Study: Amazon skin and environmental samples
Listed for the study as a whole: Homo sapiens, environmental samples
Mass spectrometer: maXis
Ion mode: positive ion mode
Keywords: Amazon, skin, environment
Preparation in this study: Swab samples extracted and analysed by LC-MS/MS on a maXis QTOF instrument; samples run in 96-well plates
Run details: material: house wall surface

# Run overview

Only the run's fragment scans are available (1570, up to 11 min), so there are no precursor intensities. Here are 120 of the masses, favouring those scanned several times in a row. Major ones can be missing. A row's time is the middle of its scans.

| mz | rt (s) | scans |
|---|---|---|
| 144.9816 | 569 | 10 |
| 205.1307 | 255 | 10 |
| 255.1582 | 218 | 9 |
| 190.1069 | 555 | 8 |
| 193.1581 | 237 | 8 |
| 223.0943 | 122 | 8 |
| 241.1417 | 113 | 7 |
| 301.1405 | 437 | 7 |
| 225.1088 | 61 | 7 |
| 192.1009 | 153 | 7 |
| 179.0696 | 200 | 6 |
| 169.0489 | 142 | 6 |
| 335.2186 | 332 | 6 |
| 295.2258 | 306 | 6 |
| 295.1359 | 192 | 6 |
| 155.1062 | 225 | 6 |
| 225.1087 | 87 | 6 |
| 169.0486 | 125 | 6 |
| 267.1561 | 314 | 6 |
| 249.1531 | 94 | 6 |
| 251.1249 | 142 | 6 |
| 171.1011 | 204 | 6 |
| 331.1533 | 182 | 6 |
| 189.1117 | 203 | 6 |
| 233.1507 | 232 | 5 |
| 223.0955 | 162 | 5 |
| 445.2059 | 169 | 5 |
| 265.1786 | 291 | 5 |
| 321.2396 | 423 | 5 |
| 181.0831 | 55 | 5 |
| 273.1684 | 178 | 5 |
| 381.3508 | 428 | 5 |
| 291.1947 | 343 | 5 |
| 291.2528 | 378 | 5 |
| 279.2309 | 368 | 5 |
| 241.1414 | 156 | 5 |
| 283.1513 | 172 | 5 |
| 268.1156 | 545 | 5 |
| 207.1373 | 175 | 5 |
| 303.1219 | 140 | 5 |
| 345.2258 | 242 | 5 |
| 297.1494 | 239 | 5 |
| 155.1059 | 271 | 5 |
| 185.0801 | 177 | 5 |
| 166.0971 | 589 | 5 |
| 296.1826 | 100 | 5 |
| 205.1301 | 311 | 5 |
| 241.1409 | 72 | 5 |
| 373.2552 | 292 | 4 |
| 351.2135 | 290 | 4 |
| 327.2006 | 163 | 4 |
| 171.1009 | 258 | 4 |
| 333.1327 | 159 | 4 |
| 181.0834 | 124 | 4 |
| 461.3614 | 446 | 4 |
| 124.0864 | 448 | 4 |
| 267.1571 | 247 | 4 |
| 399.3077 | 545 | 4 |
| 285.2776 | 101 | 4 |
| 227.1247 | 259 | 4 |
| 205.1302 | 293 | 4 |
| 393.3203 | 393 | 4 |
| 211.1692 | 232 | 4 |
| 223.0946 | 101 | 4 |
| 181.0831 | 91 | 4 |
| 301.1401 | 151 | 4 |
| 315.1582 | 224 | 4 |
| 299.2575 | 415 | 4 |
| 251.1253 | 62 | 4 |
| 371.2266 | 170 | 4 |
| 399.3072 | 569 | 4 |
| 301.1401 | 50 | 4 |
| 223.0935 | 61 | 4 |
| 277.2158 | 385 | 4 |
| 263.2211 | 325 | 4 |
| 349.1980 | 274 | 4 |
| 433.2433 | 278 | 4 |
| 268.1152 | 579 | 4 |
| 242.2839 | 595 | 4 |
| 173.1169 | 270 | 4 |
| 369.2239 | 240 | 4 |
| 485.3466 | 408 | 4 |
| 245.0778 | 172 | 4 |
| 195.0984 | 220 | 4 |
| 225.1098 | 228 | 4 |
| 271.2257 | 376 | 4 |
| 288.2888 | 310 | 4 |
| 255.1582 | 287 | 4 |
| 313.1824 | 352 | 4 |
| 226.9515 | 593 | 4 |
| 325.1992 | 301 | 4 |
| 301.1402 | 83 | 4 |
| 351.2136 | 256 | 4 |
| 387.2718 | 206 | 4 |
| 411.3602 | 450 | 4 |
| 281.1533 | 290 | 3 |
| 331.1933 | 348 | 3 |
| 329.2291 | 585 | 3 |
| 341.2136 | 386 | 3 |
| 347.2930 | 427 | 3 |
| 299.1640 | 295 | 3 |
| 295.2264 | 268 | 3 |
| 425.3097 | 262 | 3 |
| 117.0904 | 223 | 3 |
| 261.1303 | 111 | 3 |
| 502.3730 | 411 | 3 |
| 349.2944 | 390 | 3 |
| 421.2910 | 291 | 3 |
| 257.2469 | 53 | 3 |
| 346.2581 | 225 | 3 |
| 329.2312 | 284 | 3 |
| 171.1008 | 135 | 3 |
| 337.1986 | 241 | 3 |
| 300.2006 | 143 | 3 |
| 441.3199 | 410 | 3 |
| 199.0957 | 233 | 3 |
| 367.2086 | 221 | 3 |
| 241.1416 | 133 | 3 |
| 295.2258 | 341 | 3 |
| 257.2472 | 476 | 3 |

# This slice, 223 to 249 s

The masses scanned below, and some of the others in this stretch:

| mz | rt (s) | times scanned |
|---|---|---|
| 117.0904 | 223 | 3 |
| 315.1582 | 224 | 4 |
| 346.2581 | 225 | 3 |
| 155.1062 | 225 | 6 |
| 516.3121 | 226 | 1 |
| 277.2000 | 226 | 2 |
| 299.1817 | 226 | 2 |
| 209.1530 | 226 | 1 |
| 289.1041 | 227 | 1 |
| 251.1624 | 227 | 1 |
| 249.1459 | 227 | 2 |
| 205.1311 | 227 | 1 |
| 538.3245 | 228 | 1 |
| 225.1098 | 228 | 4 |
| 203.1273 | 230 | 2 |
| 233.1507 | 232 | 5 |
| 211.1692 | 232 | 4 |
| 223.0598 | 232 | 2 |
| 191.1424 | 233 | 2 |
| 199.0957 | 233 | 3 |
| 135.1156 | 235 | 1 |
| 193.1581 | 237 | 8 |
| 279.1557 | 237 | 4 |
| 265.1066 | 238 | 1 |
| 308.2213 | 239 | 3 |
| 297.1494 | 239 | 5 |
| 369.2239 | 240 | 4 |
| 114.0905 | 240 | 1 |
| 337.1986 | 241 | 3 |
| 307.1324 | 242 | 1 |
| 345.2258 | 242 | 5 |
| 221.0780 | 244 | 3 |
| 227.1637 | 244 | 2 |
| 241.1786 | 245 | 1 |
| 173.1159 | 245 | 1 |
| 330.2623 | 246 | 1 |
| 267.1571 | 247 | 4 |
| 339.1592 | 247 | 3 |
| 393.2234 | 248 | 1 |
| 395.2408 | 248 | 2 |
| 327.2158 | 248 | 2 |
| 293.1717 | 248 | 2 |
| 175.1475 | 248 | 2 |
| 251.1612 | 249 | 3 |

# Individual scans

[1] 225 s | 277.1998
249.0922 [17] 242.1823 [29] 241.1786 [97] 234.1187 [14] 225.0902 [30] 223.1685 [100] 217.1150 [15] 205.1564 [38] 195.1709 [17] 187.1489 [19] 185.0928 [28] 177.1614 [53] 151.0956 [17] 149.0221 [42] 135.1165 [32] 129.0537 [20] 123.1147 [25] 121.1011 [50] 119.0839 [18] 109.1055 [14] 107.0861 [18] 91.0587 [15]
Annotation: Losses from the precursor: 2 H2O to 241.1786, 3 H2O to 223.1685. Fragments with one fitting formula: 135.1165 C10H15+, 121.1011 C9H13+, 107.0861 C8H11+.

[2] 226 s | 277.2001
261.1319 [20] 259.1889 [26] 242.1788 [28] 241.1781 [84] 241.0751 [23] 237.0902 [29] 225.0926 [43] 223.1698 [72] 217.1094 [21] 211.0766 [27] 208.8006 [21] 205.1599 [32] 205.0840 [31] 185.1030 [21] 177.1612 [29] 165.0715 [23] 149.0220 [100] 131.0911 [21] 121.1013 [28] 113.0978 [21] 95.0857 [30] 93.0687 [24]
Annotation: Losses from the precursor: H2O to 259.1889, 2 H2O to 241.1781. Fragments with one fitting formula: 121.1013 C9H13+, 95.0857 C7H11+.

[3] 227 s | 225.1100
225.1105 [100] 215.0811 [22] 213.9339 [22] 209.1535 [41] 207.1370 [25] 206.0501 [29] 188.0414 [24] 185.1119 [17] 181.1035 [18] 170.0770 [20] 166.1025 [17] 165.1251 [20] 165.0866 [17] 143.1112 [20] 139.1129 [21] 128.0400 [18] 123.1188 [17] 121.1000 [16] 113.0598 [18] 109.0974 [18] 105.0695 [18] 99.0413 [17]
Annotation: Ion formula C10H18NaO4+; adduct and structure open. This ion alone may not settle the call. Some main peaks are unassigned, so the spectrum may be mixed.

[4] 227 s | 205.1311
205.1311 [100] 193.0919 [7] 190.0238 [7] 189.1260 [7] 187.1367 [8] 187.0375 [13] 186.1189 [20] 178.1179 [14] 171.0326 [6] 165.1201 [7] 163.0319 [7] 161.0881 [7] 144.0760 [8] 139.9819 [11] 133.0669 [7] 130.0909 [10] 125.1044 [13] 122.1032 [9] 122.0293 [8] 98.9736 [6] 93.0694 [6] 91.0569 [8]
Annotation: Ion formula probably C10H18N2NaO+. A better scan would help confirm this.

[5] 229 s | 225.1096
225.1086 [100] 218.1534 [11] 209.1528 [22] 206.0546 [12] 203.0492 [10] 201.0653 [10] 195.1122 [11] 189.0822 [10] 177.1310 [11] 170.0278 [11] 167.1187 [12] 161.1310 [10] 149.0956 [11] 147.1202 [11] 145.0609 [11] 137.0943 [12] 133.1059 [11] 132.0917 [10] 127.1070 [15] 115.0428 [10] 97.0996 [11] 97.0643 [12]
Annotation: Ion formula C10H18NaO4+; adduct and structure open. This ion alone may not settle the call.

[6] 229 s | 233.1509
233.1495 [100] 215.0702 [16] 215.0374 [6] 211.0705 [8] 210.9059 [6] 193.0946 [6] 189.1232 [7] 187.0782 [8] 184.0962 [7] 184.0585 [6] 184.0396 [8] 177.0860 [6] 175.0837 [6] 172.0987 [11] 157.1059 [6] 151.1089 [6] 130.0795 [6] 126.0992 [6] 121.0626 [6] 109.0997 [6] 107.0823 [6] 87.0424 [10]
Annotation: Ion formula C13H22NaO2+; adduct and structure open. This ion alone may not settle the call.

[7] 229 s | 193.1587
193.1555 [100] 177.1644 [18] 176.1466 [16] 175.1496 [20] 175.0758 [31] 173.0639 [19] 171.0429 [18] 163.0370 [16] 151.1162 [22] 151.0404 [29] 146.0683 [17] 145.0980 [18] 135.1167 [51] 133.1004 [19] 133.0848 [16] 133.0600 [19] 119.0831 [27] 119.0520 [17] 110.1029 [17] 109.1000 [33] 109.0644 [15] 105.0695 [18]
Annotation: Fragments with one fitting formula: 135.1167 C10H15+, 105.0695 C8H9+.

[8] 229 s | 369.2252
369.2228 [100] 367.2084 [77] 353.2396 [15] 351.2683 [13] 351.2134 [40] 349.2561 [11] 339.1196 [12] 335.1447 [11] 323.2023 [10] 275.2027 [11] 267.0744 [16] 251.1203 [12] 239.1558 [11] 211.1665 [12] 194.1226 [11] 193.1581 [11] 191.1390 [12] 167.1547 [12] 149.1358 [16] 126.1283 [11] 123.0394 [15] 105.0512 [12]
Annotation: Ion formula probably C18H34NaO6+.

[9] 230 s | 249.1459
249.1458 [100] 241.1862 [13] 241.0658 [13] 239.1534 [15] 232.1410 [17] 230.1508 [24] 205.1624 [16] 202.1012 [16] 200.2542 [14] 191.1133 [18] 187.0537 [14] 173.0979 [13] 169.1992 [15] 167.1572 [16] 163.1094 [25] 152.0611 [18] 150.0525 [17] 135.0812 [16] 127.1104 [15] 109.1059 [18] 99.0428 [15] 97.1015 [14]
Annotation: Ion formula probably C13H22NaO3+. A better scan would help confirm this. Some main peaks are unassigned, so the spectrum may be mixed.

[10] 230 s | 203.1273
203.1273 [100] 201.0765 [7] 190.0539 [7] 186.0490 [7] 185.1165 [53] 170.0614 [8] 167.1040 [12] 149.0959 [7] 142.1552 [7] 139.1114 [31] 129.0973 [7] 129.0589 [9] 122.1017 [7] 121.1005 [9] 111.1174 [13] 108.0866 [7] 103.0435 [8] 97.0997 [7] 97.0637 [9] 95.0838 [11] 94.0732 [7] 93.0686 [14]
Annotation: Ion formula C10H19O4+; adduct and structure open.

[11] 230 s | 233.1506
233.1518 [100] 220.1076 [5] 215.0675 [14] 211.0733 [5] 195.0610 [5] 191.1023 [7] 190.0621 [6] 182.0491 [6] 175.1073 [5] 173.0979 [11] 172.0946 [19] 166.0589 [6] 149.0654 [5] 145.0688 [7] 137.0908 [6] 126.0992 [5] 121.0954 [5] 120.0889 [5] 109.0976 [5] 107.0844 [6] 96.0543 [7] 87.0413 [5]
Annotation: Ion formula C13H22NaO2+; adduct and structure open. This ion alone may not settle the call.

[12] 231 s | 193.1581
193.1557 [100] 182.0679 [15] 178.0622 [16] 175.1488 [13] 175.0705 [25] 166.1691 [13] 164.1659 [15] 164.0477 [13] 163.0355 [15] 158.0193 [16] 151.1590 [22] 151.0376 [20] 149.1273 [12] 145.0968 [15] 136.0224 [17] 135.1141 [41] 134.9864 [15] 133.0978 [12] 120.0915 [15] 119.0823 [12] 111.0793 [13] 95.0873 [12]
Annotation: Unknown.

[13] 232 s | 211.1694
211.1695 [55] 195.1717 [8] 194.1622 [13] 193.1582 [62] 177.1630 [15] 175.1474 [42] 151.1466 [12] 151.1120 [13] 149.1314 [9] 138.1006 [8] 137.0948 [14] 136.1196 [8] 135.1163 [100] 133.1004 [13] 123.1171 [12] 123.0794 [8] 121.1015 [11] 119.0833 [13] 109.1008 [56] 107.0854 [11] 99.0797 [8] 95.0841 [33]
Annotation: Ion formula C13H23O2+; adduct and structure open.
Annotated peaks: m/z 211.1695 C13H23O2+ (precursor); m/z 193.1582 C13H21O+ loss of H2O; m/z 175.1474 C13H19+ loss of 2 H2O; m/z 151.1120 C10H15O+ loss of C3H8O; m/z 149.1314 C11H17+ loss of C2H6O2; m/z 135.1163 C10H15+ loss of C3H8O2; m/z 133.1004 C10H13+; m/z 123.1171 C9H15+ loss of C4H8O2; m/z 123.0794 C8H11O+ loss of C5H12O; m/z 121.1015 C9H13+ loss of C4H10O2; m/z 109.1008 C8H13+; m/z 107.0854 C8H11+; m/z 99.0797 C6H11O+

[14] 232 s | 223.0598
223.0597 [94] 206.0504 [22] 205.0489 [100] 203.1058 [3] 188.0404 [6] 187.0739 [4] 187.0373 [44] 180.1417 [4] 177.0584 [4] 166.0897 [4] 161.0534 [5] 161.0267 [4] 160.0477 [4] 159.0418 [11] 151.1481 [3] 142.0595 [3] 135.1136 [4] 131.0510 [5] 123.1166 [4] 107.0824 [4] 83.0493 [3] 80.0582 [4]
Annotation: C11H11O5+; most likely C11H10O5 as [M+H]+. No structure assigned.
Annotated peaks: m/z 223.0597 C11H11O5+ (precursor); m/z 205.0489 C11H9O4+ loss of H2O

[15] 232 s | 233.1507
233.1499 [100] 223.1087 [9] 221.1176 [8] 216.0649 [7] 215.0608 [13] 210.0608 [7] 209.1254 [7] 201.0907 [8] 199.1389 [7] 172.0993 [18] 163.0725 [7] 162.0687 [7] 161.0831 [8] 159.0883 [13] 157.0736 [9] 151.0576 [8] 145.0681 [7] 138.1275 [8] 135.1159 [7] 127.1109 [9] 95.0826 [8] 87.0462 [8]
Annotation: Ion formula probably C13H22NaO2+. This ion alone may not settle the call.

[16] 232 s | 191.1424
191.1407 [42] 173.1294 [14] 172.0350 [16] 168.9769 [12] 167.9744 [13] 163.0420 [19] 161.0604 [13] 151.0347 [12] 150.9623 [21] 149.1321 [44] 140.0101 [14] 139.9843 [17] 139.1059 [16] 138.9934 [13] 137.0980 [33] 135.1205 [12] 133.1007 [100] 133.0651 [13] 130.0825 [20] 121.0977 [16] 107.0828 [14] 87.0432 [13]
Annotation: Ion formula probably C13H19O+. Some main peaks are unassigned, so the spectrum may be mixed.

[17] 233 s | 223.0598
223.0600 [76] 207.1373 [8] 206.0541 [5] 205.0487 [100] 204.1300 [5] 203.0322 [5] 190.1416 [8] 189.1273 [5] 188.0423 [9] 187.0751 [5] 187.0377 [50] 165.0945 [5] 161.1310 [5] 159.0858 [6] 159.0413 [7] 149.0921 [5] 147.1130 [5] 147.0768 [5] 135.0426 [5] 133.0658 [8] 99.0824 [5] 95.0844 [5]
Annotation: C11H11O5+; most likely C11H10O5 as [M+H]+. No structure assigned.
Annotated peaks: m/z 223.0600 C11H11O5+ (precursor); m/z 205.0487 C11H9O4+ loss of H2O; m/z 133.0658 C9H9O+ loss of C2H2O4

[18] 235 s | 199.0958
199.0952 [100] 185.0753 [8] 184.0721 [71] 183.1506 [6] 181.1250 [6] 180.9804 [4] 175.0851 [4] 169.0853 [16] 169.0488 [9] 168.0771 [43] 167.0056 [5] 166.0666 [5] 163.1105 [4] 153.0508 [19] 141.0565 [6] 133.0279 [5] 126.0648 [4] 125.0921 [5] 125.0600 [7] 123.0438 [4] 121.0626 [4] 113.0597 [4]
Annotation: Losses from the precursor: CH2O to 169.0853. Fragments with one fitting formula: 125.0600 C7H9O2+. Tentative formulas, best first: C10H15O4+ 0.41.

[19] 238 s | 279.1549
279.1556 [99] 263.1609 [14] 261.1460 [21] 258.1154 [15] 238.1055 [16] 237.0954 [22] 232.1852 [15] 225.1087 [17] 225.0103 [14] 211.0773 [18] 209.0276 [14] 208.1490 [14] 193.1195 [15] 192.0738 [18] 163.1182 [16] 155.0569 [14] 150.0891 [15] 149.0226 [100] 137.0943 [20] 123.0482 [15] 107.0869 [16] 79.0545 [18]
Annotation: Fragments with one fitting formula: 79.0545 C6H7+.

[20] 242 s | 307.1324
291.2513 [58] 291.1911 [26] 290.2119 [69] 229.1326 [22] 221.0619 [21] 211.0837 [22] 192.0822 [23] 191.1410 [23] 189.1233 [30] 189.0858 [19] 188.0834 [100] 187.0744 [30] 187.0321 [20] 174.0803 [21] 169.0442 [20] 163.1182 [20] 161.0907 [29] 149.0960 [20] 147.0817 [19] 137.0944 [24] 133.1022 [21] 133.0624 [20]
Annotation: Fragments with one fitting formula: 133.1022 C10H13+.

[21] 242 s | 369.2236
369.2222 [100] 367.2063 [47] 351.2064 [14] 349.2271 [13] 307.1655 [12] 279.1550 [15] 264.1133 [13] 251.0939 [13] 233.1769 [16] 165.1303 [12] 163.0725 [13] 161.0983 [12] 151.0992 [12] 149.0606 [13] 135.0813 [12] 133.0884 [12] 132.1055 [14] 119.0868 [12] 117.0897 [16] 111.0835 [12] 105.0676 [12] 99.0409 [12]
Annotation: Fragments with one fitting formula: 135.0813 C9H11O+.

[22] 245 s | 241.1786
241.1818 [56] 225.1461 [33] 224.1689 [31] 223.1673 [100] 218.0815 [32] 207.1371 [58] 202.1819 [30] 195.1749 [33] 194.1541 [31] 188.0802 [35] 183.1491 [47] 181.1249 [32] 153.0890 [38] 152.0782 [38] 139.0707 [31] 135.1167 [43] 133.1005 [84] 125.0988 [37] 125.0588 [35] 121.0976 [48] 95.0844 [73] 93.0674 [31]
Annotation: Losses from the precursor: H2O to 223.1673. Fragments with one fitting formula: 135.1167 C10H15+.

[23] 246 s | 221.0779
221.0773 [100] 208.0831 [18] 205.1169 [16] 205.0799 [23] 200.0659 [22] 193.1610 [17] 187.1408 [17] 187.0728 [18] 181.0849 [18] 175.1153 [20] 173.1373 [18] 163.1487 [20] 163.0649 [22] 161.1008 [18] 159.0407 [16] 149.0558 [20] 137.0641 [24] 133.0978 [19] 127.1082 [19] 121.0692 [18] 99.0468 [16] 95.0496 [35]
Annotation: Ion formula probably C10H14NaO4+. The call may need more than this one scan. Some main peaks are unassigned, so the spectrum may be mixed.

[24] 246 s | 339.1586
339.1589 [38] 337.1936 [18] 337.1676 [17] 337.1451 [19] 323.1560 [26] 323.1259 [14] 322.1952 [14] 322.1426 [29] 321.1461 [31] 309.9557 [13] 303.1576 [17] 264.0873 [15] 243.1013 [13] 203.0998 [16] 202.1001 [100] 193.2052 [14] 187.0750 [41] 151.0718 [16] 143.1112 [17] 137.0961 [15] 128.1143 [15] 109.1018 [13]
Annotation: Ion formula probably C21H23O4+. Some main peaks are unassigned, so the spectrum may be mixed.

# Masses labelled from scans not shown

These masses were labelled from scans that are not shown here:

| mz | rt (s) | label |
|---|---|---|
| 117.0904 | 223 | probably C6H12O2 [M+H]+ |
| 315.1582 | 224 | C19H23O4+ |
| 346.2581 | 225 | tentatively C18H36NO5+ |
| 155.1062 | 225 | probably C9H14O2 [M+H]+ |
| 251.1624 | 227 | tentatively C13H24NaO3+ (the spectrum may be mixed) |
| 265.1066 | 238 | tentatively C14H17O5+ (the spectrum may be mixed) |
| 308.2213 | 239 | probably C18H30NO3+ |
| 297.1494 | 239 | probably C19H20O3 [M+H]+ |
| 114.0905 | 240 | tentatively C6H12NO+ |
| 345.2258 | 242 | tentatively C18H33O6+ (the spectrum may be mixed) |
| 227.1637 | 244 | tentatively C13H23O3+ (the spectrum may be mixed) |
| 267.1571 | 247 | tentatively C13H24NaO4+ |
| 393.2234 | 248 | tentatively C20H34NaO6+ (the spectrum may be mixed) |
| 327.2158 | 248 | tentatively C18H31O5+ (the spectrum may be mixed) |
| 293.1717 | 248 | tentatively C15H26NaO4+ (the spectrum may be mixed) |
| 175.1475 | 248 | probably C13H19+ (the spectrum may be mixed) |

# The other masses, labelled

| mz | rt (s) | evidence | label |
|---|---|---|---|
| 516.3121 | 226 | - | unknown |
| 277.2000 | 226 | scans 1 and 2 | unknown |
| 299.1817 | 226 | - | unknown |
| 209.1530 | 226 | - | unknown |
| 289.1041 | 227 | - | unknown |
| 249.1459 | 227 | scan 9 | tentatively C13H22NaO3+ (the spectrum may be mixed) |
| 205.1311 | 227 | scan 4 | tentatively C10H18N2NaO+ |
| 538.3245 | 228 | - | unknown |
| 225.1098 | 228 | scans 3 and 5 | probably C10H18NaO4+ (the spectrum may be mixed) |
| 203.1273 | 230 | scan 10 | probably C10H19O4+ |
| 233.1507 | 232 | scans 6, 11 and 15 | probably C13H22NaO2+ |
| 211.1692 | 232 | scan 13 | C13H23O2+ |
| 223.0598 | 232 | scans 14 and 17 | probably C11H10O5 [M+H]+ |
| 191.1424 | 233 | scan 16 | tentatively C13H19O+ (the spectrum may be mixed) |
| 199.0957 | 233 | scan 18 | unknown |
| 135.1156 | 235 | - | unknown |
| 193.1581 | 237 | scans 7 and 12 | unknown |
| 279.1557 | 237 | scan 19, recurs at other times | unknown (perhaps background, or a peak's tail) |
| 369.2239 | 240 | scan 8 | tentatively C18H34NaO6+ |
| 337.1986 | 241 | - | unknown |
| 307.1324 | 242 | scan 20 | unknown |
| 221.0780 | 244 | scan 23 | tentatively C10H14NaO4+ (the spectrum may be mixed) |
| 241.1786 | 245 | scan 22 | unknown |
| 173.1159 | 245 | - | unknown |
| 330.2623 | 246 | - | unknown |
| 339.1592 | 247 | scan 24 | tentatively C21H23O4+ (the spectrum may be mixed) |
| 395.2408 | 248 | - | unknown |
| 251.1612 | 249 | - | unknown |